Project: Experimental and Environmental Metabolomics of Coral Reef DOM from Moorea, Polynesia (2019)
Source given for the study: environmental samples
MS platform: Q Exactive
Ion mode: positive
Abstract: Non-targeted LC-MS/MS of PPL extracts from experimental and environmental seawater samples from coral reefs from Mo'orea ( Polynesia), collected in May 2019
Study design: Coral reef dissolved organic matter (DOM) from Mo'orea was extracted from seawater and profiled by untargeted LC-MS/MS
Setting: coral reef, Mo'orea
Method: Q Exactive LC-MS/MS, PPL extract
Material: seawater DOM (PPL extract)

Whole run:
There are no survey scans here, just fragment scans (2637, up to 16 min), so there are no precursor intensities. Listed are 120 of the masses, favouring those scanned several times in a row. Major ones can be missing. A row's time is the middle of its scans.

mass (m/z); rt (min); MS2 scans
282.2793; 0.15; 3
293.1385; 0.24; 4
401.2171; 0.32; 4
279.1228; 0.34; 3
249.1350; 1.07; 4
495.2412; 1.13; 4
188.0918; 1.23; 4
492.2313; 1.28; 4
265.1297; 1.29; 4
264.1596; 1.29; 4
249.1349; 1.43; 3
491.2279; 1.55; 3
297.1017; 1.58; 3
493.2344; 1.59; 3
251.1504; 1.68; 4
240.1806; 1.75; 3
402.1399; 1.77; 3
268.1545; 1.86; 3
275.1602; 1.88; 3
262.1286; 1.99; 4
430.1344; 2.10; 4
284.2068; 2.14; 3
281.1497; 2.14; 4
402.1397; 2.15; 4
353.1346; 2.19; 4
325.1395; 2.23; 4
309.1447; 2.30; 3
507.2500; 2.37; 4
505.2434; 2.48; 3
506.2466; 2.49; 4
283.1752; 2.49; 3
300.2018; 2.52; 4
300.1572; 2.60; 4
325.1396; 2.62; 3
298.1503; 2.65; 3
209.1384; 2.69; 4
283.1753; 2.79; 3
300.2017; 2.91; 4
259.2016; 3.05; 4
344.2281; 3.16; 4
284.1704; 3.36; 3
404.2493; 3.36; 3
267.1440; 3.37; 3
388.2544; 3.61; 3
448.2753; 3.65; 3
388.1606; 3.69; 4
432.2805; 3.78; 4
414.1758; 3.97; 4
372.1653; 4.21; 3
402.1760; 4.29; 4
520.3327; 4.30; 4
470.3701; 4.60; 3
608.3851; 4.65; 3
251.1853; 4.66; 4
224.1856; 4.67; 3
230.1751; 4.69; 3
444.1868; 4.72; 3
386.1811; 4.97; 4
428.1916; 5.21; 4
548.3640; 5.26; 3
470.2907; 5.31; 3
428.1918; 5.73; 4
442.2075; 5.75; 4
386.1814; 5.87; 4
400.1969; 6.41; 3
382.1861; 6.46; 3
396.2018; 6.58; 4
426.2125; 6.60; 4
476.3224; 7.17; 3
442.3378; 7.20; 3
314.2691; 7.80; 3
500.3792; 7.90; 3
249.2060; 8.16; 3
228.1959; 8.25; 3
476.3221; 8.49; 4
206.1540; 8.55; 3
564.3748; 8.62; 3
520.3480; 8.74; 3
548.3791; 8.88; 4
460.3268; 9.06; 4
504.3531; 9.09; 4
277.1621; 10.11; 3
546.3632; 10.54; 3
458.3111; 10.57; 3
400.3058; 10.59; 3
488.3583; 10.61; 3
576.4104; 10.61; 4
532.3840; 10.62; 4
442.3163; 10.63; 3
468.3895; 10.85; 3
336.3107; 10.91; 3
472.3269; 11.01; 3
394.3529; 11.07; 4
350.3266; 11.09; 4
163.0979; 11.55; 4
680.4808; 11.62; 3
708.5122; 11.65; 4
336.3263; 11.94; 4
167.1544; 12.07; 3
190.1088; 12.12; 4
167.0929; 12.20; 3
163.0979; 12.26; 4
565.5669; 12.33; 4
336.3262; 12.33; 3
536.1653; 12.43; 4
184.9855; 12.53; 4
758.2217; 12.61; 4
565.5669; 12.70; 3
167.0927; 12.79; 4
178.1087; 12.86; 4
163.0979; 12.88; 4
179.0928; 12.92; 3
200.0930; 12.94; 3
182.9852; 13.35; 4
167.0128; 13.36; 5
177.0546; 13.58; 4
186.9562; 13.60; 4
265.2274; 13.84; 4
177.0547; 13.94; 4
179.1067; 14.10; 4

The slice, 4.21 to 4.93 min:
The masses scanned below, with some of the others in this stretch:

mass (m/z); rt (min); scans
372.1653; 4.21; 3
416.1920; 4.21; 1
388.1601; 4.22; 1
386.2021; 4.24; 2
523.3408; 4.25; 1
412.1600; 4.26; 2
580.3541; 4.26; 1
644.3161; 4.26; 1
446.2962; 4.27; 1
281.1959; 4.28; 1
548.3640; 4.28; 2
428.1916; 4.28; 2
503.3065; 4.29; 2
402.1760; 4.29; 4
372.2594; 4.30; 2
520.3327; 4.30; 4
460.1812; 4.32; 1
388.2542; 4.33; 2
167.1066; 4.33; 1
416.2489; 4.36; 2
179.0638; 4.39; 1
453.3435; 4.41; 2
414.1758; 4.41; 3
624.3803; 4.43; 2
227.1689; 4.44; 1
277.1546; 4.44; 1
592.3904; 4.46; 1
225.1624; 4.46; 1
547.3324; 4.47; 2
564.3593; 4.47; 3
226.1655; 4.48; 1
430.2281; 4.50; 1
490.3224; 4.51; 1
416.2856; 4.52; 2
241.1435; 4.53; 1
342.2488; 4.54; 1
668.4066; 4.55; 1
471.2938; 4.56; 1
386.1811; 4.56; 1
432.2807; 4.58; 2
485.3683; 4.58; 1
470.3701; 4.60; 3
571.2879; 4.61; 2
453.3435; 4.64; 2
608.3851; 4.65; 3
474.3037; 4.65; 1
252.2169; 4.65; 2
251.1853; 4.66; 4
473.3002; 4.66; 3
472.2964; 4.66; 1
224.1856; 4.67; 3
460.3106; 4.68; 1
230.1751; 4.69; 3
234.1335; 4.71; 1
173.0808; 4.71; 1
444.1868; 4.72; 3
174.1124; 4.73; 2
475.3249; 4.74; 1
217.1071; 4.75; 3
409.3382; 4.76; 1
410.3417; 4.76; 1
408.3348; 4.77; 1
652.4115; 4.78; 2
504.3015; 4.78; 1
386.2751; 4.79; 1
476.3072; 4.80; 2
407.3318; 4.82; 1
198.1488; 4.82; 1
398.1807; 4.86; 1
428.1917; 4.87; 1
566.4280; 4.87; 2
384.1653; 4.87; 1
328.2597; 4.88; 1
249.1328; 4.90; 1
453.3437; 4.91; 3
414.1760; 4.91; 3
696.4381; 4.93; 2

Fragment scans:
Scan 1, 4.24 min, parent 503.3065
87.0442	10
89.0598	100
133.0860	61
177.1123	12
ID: Neutral formula C22H46O12 ([M+H]+); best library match undecaethylene glycol, SMILES C(COCCOCCOCCOCCOCCOCCOCCOCCO)OCCOCCO. Class: Organic oxygen compounds > Organooxygen compounds.
Peak formulas, by exact mass: m/z 87.0442 C4H7O2+; m/z 89.0598 C4H9O2+ from *CCOCCO; m/z 133.0860 C6H13O3+ from *CCOCCOCCO; m/z 177.1123 C8H17O4+ from *CCOCCOCCOCCO

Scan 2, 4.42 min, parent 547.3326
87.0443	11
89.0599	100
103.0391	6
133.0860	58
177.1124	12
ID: Likely dodecaethylene glycol, OCCOCCOCCOCCOCCOCCOCCOCCOCCOCCOCCOCCO (C24H50O13, [M+H]+). Likely class: Organooxygen compounds.
Candidates for C24H50O13 [M+H]+, with the chance of each: dodecaethylene glycol, OCCOCCOCCOCCOCCOCCOCCOCCOCCOCCOCCOCCO, p=0.84; not listed, p=0.16
Peak formulas, by exact mass: m/z 87.0443 C4H7O2+; m/z 89.0599 C4H9O2+ from *CCOCCO; m/z 103.0391 C4H7O3+; m/z 133.0860 C6H13O3+ from *CCOCCOCCO; m/z 177.1124 C8H17O4+ from *CCOCCOCCOCCO

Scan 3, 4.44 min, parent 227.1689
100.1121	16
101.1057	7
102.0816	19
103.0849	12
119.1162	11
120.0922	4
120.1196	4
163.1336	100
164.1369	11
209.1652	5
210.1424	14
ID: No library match. No formula scored well. Mass differences fit NH3 to 210.1424.

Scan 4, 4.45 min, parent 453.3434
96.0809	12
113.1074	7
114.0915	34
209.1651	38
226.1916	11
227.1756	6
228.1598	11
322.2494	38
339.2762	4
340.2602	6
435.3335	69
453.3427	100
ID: The ion is C24H45N4O4+. Likely class: Lactams.
Peak formulas, by exact mass: m/z 96.0809 C6H10N+; m/z 113.1074 C6H13N2+; m/z 114.0915 C6H12NO+; m/z 209.1651 C12H21N2O+; m/z 226.1916 C12H24N3O+; m/z 227.1756 C12H23N2O2+; m/z 228.1598 C12H22NO3+; m/z 322.2494 C18H32N3O2+; m/z 339.2762 C18H35N4O2+; m/z 340.2602 C18H34N3O3+; m/z 435.3335 C24H43N4O3+ loss of H2O; m/z 453.3427 precursor

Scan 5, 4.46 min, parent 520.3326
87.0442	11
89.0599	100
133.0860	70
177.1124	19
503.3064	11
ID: This mass peaks at the same time as that of scan 1, and together they fit one molecule, C22H46O12, as [M+H]+ there and [M+NH4]+ here. [M+NH4]+ of undecaethylene glycol (C22H46O12); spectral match. C(COCCOCCOCCOCCOCCOCCOCCOCCOCCO)OCCO.
Peak formulas, by exact mass: m/z 87.0442 C4H7O2+; m/z 89.0599 C4H9O2+ from *CCOCCO; m/z 133.0860 C6H13O3+ from *CCOCCOCCO; m/z 177.1124 C8H17O4+ from *CCOCCOCCOCCO; m/z 503.3064 C22H47O12+ loss of NH3

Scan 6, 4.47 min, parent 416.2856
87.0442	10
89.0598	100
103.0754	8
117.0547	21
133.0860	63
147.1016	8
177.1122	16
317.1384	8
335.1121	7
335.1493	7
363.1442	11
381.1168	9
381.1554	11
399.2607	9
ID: C18H42NO9+; most likely C18H38O9 as [M+NH4]+. No structure assigned.
Peak formulas, by exact mass: m/z 87.0442 C4H7O2+; m/z 89.0598 C4H9O2+; m/z 103.0754 C5H11O2+; m/z 117.0547 C5H9O3+; m/z 133.0860 C6H13O3+; m/z 147.1016 C7H15O3+; m/z 177.1122 C8H17O4+

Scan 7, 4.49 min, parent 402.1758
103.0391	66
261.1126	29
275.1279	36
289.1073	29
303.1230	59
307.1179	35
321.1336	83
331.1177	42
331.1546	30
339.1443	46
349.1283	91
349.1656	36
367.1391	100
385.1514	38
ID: C18H28NO9+; most likely C18H24O9 as [M+NH4]+. No structure assigned.
Peak formulas, by exact mass: m/z 103.0391 C4H7O3+; m/z 261.1126 C15H17O4+; m/z 275.1279 C16H19O4+; m/z 289.1073 C16H17O5+; m/z 303.1230 C17H19O5+; m/z 307.1179 C16H19O6+; m/z 321.1336 C17H21O6+; m/z 331.1177 C18H19O6+; m/z 339.1443 C17H23O7+ loss of CH5NO2; m/z 349.1283 C18H21O7+ loss of 2 H2O + NH3; m/z 367.1391 C18H23O8+ loss of H2O + NH3

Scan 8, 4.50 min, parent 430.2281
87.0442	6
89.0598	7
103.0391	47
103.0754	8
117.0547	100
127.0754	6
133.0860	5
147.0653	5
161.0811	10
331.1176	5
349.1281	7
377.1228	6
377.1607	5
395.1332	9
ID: C17H36NO11+; most likely C17H32O11 as [M+NH4]+. No structure assigned. Likely class: Carboxylic acids and derivatives.
Candidates for C17H32O11 [M+NH4]+, with the chance of each: COC(=O)COCCOCCOCCOCCOCCOCCOCC(=O)O, p=0.44; not listed, p=0.56
Peak formulas, by exact mass: m/z 87.0442 C4H7O2+; m/z 89.0598 C4H9O2+; m/z 103.0391 C4H7O3+; m/z 103.0754 C5H11O2+; m/z 117.0547 C5H9O3+; m/z 127.0754 C7H11O2+; m/z 133.0860 C6H13O3+; m/z 147.0653 C6H11O4+; m/z 161.0811 C7H13O4+

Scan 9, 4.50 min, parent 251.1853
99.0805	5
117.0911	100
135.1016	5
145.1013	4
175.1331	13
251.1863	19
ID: C12H27O5+; most likely C12H26O5 as [M+H]+. No structure assigned. Likely class: Organooxygen compounds.
Peak formulas, by exact mass: m/z 99.0805 C6H11O+; m/z 117.0911 C6H13O2+; m/z 135.1016 C6H15O3+; m/z 175.1331 C9H19O3+ loss of C3H8O2; m/z 251.1863 precursor

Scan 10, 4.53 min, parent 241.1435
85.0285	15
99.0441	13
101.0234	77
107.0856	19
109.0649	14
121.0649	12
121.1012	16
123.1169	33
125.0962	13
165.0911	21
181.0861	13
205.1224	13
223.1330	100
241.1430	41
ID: C13H21O4+; most likely C13H20O4 as [M+H]+. No structure assigned.
Peak formulas, by exact mass: m/z 85.0285 C4H5O2+; m/z 99.0441 C5H7O2+; m/z 101.0234 C4H5O3+; m/z 107.0856 C8H11+; m/z 109.0649 C7H9O+; m/z 121.0649 C8H9O+; m/z 121.1012 C9H13+; m/z 123.1169 C9H15+; m/z 125.0962 C8H13O+; m/z 165.0911 C10H13O2+ loss of C3H8O2; m/z 181.0861 C10H13O3+ loss of C3H8O; m/z 205.1224 C13H17O2+ loss of 2 H2O; m/z 223.1330 C13H19O3+ loss of H2O; m/z 241.1430 precursor

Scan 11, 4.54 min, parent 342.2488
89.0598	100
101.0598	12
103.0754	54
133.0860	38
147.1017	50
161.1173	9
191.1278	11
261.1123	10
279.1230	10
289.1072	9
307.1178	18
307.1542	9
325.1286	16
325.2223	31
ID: C15H36NO7+; most likely C15H32O7 as [M+NH4]+. No structure assigned. Likely class: Organooxygen compounds.
Peak formulas, by exact mass: m/z 89.0598 C4H9O2+; m/z 101.0598 C5H9O2+; m/z 103.0754 C5H11O2+; m/z 133.0860 C6H13O3+; m/z 147.1017 C7H15O3+; m/z 161.1173 C8H17O3+; m/z 325.2223 C15H33O7+ loss of NH3

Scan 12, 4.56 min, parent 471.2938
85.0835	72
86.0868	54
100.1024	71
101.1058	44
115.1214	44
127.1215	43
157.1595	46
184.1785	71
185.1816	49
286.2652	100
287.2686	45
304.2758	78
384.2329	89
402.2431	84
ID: The ion is C24H40N4NaO4+. Another ion of the same compound would help confirm this. Some main peaks are unassigned, so the spectrum may be mixed.

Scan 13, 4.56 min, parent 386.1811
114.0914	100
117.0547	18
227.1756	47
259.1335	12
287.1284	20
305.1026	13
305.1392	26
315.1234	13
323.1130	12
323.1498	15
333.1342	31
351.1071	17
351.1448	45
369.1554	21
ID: The ion is C18H28NO8+.
Peak formulas, by exact mass: m/z 117.0547 C5H9O3+; m/z 259.1335 C16H19O3+; m/z 287.1284 C17H19O4+; m/z 305.1026 C16H17O6+; m/z 305.1392 C17H21O5+; m/z 315.1234 C18H19O5+; m/z 323.1130 C16H19O7+; m/z 323.1498 C17H23O6+ loss of CH5NO2; m/z 333.1342 C18H21O6+ loss of 2 H2O + NH3; m/z 351.1448 C18H23O7+ loss of H2O + NH3; m/z 369.1554 C18H25O8+ loss of NH3

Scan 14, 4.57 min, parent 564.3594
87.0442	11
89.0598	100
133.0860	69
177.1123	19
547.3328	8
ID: Comes out with scan 2, and together they fit one molecule, C24H50O13, as [M+H]+ there and [M+NH4]+ here. Putatively dodecaethylene glycol (C24H50O13, [M+NH4]+): OCCOCCOCCOCCOCCOCCOCCOCCOCCOCCOCCOCCO. Belongs to Organic oxygen compounds / Organooxygen compounds.
Peak formulas, by exact mass: m/z 87.0442 C4H7O2+; m/z 89.0598 C4H9O2+ from *CCOCCO; m/z 133.0860 C6H13O3+ from *CCOCCOCCO; m/z 177.1123 C8H17O4+ from *CCOCCOCCOCCO; m/z 547.3328 C24H51O13+ loss of NH3

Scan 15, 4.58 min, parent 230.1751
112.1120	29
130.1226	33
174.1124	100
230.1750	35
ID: The ion is C12H24NO3+.
Peak formulas, by exact mass: m/z 112.1120 C7H14N+; m/z 130.1226 C7H16NO+; m/z 174.1124 C8H16NO3+ loss of C4H8; m/z 230.1750 precursor

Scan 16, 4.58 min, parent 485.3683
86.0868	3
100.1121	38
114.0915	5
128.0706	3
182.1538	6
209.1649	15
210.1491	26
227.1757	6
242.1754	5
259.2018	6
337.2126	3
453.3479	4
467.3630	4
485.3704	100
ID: C25H49N4O5+; most likely C25H48N4O5 as [M+H]+. No structure assigned. Likely class: Carboxylic acids and derivatives.
Peak formulas, by exact mass: m/z 100.1121 C6H14N+; m/z 114.0915 C6H12NO+; m/z 128.0706 C6H10NO2+; m/z 182.1538 C11H20NO+; m/z 209.1649 C12H21N2O+; m/z 210.1491 C12H20NO2+; m/z 227.1757 C12H23N2O2+; m/z 242.1754 C13H24NO3+; m/z 259.2018 C13H27N2O3+; m/z 485.3704 precursor

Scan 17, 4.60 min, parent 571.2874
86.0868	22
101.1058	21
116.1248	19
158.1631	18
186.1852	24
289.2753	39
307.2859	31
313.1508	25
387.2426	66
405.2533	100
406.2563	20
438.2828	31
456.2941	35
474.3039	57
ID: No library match. No formula scored well.

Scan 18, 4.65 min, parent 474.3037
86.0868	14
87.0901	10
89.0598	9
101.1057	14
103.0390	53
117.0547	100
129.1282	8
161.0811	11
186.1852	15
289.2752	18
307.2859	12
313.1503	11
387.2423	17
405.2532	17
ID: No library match. No formula scored well. Fragments with one fitting formula: 161.0811 C7H13O4+, 117.0547 C5H9O3+, 103.0390 C4H7O3+, 89.0598 C4H9O2+.

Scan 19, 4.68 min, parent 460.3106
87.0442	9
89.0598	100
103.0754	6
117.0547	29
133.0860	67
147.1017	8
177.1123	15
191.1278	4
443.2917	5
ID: C20H46NO10+; most likely C20H42O10 as [M+NH4]+. No structure assigned. Likely class: Organooxygen compounds.
Candidates for C20H42O10 [M+NH4]+, with the chance of each: CC(O)COC(C)COCCOCCOCCOCCOCCOCCOCCO (in silico), p=0.09; CC(CO)OCC(C)OCCOCCOCCOCCOCCOCCOCCO (in silico), p=0.06; not listed, p=0.85
Peak formulas, by exact mass: m/z 87.0442 C4H7O2+; m/z 89.0598 C4H9O2+; m/z 103.0754 C5H11O2+; m/z 117.0547 C5H9O3+; m/z 133.0860 C6H13O3+; m/z 147.1017 C7H15O3+; m/z 177.1123 C8H17O4+; m/z 191.1278 C9H19O4+

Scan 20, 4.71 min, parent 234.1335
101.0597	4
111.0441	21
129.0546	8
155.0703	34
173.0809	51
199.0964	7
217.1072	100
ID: The ion is C10H20NO5+.
Peak formulas, by exact mass: m/z 101.0597 C5H9O2+; m/z 111.0441 C6H7O2+; m/z 129.0546 C6H9O3+; m/z 155.0703 C8H11O3+; m/z 173.0809 C8H13O4+ loss of C2H7NO; m/z 199.0964 C10H15O4+ loss of H2O + NH3; m/z 217.1072 C10H17O5+ loss of NH3

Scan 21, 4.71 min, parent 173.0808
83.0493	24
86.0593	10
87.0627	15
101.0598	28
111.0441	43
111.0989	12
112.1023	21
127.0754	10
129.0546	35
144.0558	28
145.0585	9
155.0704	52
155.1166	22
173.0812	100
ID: The ion is C8H13O4+. Possibly formed in the source.
Peak formulas, by exact mass: m/z 83.0493 C5H7O+ loss of C3H6O3; m/z 101.0598 C5H9O2+ loss of C3H4O2; m/z 111.0441 C6H7O2+ loss of C2H6O2; m/z 127.0754 C7H11O2+ loss of CH2O2; m/z 129.0546 C6H9O3+ loss of C2H4O; m/z 155.0704 C8H11O3+ loss of H2O; m/z 173.0812 precursor

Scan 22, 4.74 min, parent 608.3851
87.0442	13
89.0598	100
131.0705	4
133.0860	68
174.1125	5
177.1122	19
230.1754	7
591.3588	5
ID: Formula C26H54O14, ion [M+NH4]+. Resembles HO-PEG13-OH (OCCOCCOCCOCCOCCOCCOCCOCCOCCOCCOCCOCCOCCO) but not peak for peak; possibly an isomer.
Peak formulas, by exact mass: m/z 87.0442 C4H7O2+; m/z 89.0598 C4H9O2+; m/z 133.0860 C6H13O3+; m/z 177.1122 C8H17O4+

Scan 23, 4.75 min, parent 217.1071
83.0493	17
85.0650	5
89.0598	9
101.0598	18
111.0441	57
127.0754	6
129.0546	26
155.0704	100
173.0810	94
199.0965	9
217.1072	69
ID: The ion is C10H17O5+.
Peak formulas, by exact mass: m/z 83.0493 C5H7O+; m/z 85.0650 C5H9O+; m/z 89.0598 C4H9O2+; m/z 101.0598 C5H9O2+; m/z 111.0441 C6H7O2+; m/z 127.0754 C7H11O2+ loss of C3H6O3; m/z 129.0546 C6H9O3+ loss of C4H8O2; m/z 155.0704 C8H11O3+ loss of C2H6O2; m/z 173.0810 C8H13O4+ loss of C2H4O; m/z 199.0965 C10H15O4+ loss of H2O; m/z 217.1072 precursor

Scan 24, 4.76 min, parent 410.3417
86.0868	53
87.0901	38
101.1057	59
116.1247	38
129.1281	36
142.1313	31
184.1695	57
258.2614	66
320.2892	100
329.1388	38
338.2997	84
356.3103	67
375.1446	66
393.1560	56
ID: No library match. No formula scored well. Mass differences fit 3 H2O to 356.3103.

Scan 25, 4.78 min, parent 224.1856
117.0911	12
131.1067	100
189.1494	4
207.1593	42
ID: C10H26NO4+; most likely C10H22O4 as [M+NH4]+. No structure assigned. Likely class: Organooxygen compounds.
Candidates for C10H22O4 [M+NH4]+, with the chance of each: COCC(C)OCC(C)OCC(C)O, p=0.08; 3-[3-(3-methoxypropoxy)propoxy]propan-1-ol, COCCCOCCCOCCCO, p=0.07; 1-[1-(2-methoxypropoxy)propan-2-yloxy]propan-2-ol, COC(C)COCC(C)OCC(C)O, p=0.07; 1-[2-(2-methoxypropoxy)propoxy]propan-2-ol, COC(C)COC(C)COCC(C)O, p=0.03; not listed, p=0.75
Peak formulas, by exact mass: m/z 117.0911 C6H13O2+; m/z 131.1067 C7H15O2+; m/z 189.1494 C10H21O3+ loss of H2O + NH3; m/z 207.1593 C10H23O4+ loss of NH3

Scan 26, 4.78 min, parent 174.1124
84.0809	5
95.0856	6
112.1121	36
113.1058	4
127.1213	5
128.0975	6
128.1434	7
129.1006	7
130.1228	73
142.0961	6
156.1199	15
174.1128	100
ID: The ion is C8H16NO3+. Possibly formed in the source.
Peak formulas, by exact mass: m/z 84.0809 C5H10N+ loss of C3H6O3; m/z 95.0856 C7H11+ loss of CH5NO3; m/z 112.1121 C7H14N+ loss of CH2O3; m/z 130.1228 C7H16NO+ loss of CO2; m/z 174.1128 precursor

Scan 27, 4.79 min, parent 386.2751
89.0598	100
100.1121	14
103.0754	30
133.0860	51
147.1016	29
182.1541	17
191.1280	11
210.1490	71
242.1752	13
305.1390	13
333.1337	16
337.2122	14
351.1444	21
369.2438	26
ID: The ion is C17H40NO8+.
Peak formulas, by exact mass: m/z 89.0598 C4H9O2+; m/z 103.0754 C5H11O2+; m/z 133.0860 C6H13O3+; m/z 147.1016 C7H15O3+; m/z 182.1541 C11H20NO+; m/z 191.1280 C9H19O4+; m/z 210.1490 C12H20NO2+

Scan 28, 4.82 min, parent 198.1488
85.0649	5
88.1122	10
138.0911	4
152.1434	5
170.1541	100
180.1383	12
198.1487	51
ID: The ion is C11H20NO2+.
Peak formulas, by exact mass: m/z 85.0649 C5H9O+; m/z 88.1122 C5H14N+; m/z 138.0911 C8H12NO+ loss of C3H8O; m/z 152.1434 C10H18N+ loss of CH2O2; m/z 170.1541 C10H20NO+ loss of CO; m/z 180.1383 C11H18NO+ loss of H2O; m/z 198.1487 precursor

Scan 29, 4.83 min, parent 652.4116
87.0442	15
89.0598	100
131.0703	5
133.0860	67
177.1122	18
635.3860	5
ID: [M+NH4]+ of C28H58O15. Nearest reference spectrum HO-PEG14-OH, C(COCCOCCOCCOCCO)OCCOCCOCCOCCOCCOCCOCCOCCOCCO; the fit is partial, so an isomer is as likely.
Peak formulas, by exact mass: m/z 87.0442 C4H7O2+; m/z 89.0598 C4H9O2+; m/z 131.0703 C6H11O3+; m/z 133.0860 C6H13O3+; m/z 177.1122 C8H17O4+; m/z 635.3860 C28H59O15+ loss of NH3

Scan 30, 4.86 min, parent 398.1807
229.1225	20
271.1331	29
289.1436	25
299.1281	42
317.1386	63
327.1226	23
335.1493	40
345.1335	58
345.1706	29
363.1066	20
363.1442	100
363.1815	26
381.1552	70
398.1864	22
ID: C19H28NO8+; most likely C19H24O8 as [M+NH4]+. No structure assigned.
Peak formulas, by exact mass: m/z 229.1225 C15H17O2+; m/z 271.1331 C17H19O3+; m/z 289.1436 C17H21O4+; m/z 299.1281 C18H19O4+; m/z 317.1386 C18H21O5+; m/z 327.1226 C19H19O5+; m/z 335.1493 C18H23O6+ loss of CH5NO2; m/z 345.1335 C19H21O6+ loss of 2 H2O + NH3; m/z 363.1442 C19H23O7+ loss of H2O + NH3; m/z 381.1552 C19H25O8+ loss of NH3

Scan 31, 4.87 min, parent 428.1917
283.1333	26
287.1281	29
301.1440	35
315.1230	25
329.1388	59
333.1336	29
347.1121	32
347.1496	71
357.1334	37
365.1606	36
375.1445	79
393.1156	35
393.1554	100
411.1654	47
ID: C20H30NO9+; most likely C20H26O9 as [M+NH4]+. No structure assigned.
Peak formulas, by exact mass: m/z 283.1333 C18H19O3+; m/z 287.1281 C17H19O4+; m/z 301.1440 C18H21O4+; m/z 315.1230 C18H19O5+; m/z 329.1388 C19H21O5+; m/z 333.1336 C18H21O6+; m/z 347.1121 C18H19O7+; m/z 347.1496 C19H23O6+; m/z 357.1334 C20H21O6+; m/z 365.1606 C19H25O7+ loss of CH5NO2; m/z 375.1445 C20H23O7+ loss of 2 H2O + NH3; m/z 393.1554 C20H25O8+ loss of H2O + NH3; m/z 411.1654 C20H27O9+ loss of NH3

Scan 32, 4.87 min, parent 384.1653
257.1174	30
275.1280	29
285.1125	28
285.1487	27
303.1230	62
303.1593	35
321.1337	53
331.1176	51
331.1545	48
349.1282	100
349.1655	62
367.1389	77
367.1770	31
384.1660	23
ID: C18H26NO8+; most likely C18H22O8 as [M+NH4]+. No structure assigned.
Peak formulas, by exact mass: m/z 257.1174 C16H17O3+; m/z 275.1280 C16H19O4+; m/z 285.1125 C17H17O4+; m/z 303.1230 C17H19O5+; m/z 321.1337 C17H21O6+ loss of CH5NO2; m/z 331.1176 C18H19O6+ loss of 2 H2O + NH3; m/z 349.1282 C18H21O7+ loss of H2O + NH3; m/z 367.1389 C18H23O8+ loss of NH3; m/z 384.1660 precursor

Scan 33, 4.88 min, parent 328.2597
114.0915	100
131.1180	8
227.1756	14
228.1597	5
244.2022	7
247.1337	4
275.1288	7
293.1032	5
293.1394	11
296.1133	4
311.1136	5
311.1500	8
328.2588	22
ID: C17H34N3O3+; most likely C17H33N3O3 as [M+H]+. No structure assigned. Likely class: Fatty Acyls.
Peak formulas, by exact mass: m/z 114.0915 C6H12NO+; m/z 131.1180 C6H15N2O+; m/z 227.1756 C12H23N2O2+; m/z 228.1597 C12H22NO3+; m/z 244.2022 C12H26N3O2+ loss of C5H8O; m/z 328.2588 precursor

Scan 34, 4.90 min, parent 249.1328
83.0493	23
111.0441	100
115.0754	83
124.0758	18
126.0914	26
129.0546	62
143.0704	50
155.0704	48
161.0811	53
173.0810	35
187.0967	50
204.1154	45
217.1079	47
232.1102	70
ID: C11H21O6+; most likely C11H20O6 as [M+H]+. No structure assigned.
Candidates for C11H20O6 [M+H]+, with the chance of each: 6-O-[2-(2-hydroxyethoxy)ethyl] 1-O-methyl hexanedioate, COC(=O)CCCCC(=O)OCCOCCO (in silico), p=0.13; O=C(O)CCCCCC(=O)OCCOCCO (in silico), p=0.04; not listed, p=0.83
Peak formulas, by exact mass: m/z 83.0493 C5H7O+; m/z 111.0441 C6H7O2+; m/z 115.0754 C6H11O2+; m/z 129.0546 C6H9O3+; m/z 143.0704 C7H11O3+; m/z 155.0704 C8H11O3+; m/z 161.0811 C7H13O4+ loss of C4H8O2; m/z 173.0810 C8H13O4+ loss of C3H8O2; m/z 187.0967 C9H15O4+ loss of C2H6O2; m/z 217.1079 C10H17O5+ loss of CH4O

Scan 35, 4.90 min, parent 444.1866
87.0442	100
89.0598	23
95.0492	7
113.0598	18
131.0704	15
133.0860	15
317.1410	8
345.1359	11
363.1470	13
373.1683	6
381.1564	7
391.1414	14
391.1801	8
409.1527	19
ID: C20H30NO10+; most likely C20H26O10 as [M+NH4]+. No structure assigned.
Peak formulas, by exact mass: m/z 87.0442 C4H7O2+; m/z 89.0598 C4H9O2+; m/z 95.0492 C6H7O+; m/z 113.0598 C6H9O2+; m/z 131.0704 C6H11O3+; m/z 133.0860 C6H13O3+

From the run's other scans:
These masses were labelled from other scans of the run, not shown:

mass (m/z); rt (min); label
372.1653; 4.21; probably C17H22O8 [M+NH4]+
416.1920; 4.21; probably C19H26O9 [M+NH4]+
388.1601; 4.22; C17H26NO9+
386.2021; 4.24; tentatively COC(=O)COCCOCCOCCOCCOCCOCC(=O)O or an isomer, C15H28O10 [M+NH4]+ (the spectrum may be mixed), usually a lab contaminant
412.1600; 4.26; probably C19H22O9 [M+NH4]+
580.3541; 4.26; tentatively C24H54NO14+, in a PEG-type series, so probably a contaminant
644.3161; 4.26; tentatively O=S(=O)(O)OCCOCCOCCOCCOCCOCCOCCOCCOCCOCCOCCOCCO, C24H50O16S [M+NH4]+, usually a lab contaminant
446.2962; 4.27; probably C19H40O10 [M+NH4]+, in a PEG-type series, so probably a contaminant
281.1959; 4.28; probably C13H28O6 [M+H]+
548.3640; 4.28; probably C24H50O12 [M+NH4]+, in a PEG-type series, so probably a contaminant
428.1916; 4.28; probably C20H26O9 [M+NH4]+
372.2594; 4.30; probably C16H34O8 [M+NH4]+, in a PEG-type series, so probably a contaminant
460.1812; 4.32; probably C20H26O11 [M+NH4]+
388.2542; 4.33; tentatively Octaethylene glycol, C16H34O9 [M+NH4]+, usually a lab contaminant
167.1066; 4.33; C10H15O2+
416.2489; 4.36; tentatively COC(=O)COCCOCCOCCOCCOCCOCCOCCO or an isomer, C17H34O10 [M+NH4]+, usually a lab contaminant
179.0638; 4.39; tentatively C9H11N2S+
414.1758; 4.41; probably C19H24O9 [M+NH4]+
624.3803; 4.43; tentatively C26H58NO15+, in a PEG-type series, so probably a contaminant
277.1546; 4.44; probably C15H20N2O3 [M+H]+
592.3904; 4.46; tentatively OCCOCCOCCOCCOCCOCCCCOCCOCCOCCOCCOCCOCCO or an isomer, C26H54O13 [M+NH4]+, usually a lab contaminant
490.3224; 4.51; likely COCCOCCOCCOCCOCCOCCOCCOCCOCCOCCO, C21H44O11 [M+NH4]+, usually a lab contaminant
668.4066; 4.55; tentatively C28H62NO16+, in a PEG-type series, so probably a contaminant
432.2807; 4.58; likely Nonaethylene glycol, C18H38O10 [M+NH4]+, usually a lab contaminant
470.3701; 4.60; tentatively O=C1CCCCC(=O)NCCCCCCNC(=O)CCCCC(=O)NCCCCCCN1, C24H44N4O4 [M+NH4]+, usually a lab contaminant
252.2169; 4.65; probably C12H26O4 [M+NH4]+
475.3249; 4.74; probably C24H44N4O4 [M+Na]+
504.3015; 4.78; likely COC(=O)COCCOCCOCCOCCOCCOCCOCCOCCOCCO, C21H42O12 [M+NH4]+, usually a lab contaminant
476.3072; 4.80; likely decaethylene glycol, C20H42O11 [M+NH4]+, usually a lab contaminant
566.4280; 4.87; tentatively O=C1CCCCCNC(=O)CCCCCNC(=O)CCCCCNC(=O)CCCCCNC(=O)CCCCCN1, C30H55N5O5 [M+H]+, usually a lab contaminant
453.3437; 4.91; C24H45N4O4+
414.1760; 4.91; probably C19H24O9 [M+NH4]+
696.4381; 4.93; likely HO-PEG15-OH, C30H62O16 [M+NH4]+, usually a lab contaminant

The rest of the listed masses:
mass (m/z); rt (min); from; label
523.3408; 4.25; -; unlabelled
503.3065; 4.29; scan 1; putatively undecaethylene glycol, C22H46O12 [M+H]+, usually a lab contaminant
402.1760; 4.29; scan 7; probably C18H24O9 [M+NH4]+
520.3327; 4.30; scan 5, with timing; probably [M+NH4]+ of the molecule that gives 503.3065 (putatively undecaethylene glycol), usually a lab contaminant
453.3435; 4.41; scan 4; C24H45N4O4+
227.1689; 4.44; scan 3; unlabelled
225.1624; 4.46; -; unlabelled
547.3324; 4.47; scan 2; likely dodecaethylene glycol, C24H50O13 [M+H]+, usually a lab contaminant
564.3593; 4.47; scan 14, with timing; probably [M+NH4]+ of the molecule that gives 547.3324 (likely dodecaethylene glycol), usually a lab contaminant
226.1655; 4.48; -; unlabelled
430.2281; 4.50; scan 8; probably C17H32O11 [M+NH4]+, in a PEG-type series, so probably a contaminant
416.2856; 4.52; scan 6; probably C18H38O9 [M+NH4]+, in a PEG-type series, so probably a contaminant
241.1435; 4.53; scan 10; probably C13H20O4 [M+H]+
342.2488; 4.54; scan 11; probably C15H32O7 [M+NH4]+, in a PEG-type series, so probably a contaminant
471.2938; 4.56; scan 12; probably C24H40N4NaO4+ (the spectrum may be mixed)
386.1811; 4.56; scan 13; C18H28NO8+
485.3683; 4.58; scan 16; probably C25H48N4O5 [M+H]+
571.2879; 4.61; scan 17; unlabelled
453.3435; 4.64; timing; probably [M+H]+ of the molecule that gives 470.3701 (tentatively O=C1CCCCC(=O)NCCCCCCNC(=O)CCCCC(=O)NCCCCCCN1), usually a lab contaminant
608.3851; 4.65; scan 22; tentatively HO-PEG13-OH or an isomer, C26H54O14 [M+NH4]+, usually a lab contaminant
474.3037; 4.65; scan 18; unlabelled
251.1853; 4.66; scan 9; probably C12H26O5 [M+H]+
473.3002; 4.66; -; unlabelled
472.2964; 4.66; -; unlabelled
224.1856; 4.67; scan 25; probably C10H22O4 [M+NH4]+
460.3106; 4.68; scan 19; probably C20H42O10 [M+NH4]+, in a PEG-type series, so probably a contaminant
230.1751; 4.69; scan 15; C12H24NO3+
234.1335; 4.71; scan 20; C10H20NO5+
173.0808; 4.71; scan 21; C8H13O4+
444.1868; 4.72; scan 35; probably C20H26O10 [M+NH4]+
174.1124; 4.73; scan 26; C8H16NO3+
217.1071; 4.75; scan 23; C10H17O5+
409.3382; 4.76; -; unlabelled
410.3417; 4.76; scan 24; unlabelled
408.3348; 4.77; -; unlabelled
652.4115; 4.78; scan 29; tentatively HO-PEG14-OH or an isomer, C28H58O15 [M+NH4]+, usually a lab contaminant
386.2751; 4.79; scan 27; C17H40NO8+, in a PEG-type series, so probably a contaminant
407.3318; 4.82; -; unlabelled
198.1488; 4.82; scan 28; C11H20NO2+
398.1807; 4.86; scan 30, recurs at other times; probably C19H24O8 [M+NH4]+ (perhaps background, or a peak's tail)
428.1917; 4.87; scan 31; probably C20H26O9 [M+NH4]+
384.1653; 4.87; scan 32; probably C18H22O8 [M+NH4]+
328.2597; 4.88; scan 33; probably C17H33N3O3 [M+H]+
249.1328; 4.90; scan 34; probably C11H20O6 [M+H]+

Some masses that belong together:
- At 4.29 min, 2 masses probably come from one molecule, putatively undecaethylene glycol (C22H46O12), usually a lab contaminant: 503.3065 [M+H]+ and 520.3327 [M+NH4]+.
- At 4.47 min, 2 masses probably come from one molecule, likely dodecaethylene glycol (C24H50O13), usually a lab contaminant: 547.3324 [M+H]+ and 564.3593 [M+NH4]+.
- At 4.60 min, 2 masses probably come from one molecule, tentatively O=C1CCCCC(=O)NCCCCCCNC(=O)CCCCC(=O)NCCCCCCN1 (C24H44N4O4), usually a lab contaminant: 470.3701 [M+NH4]+ and 453.3435 [M+H]+.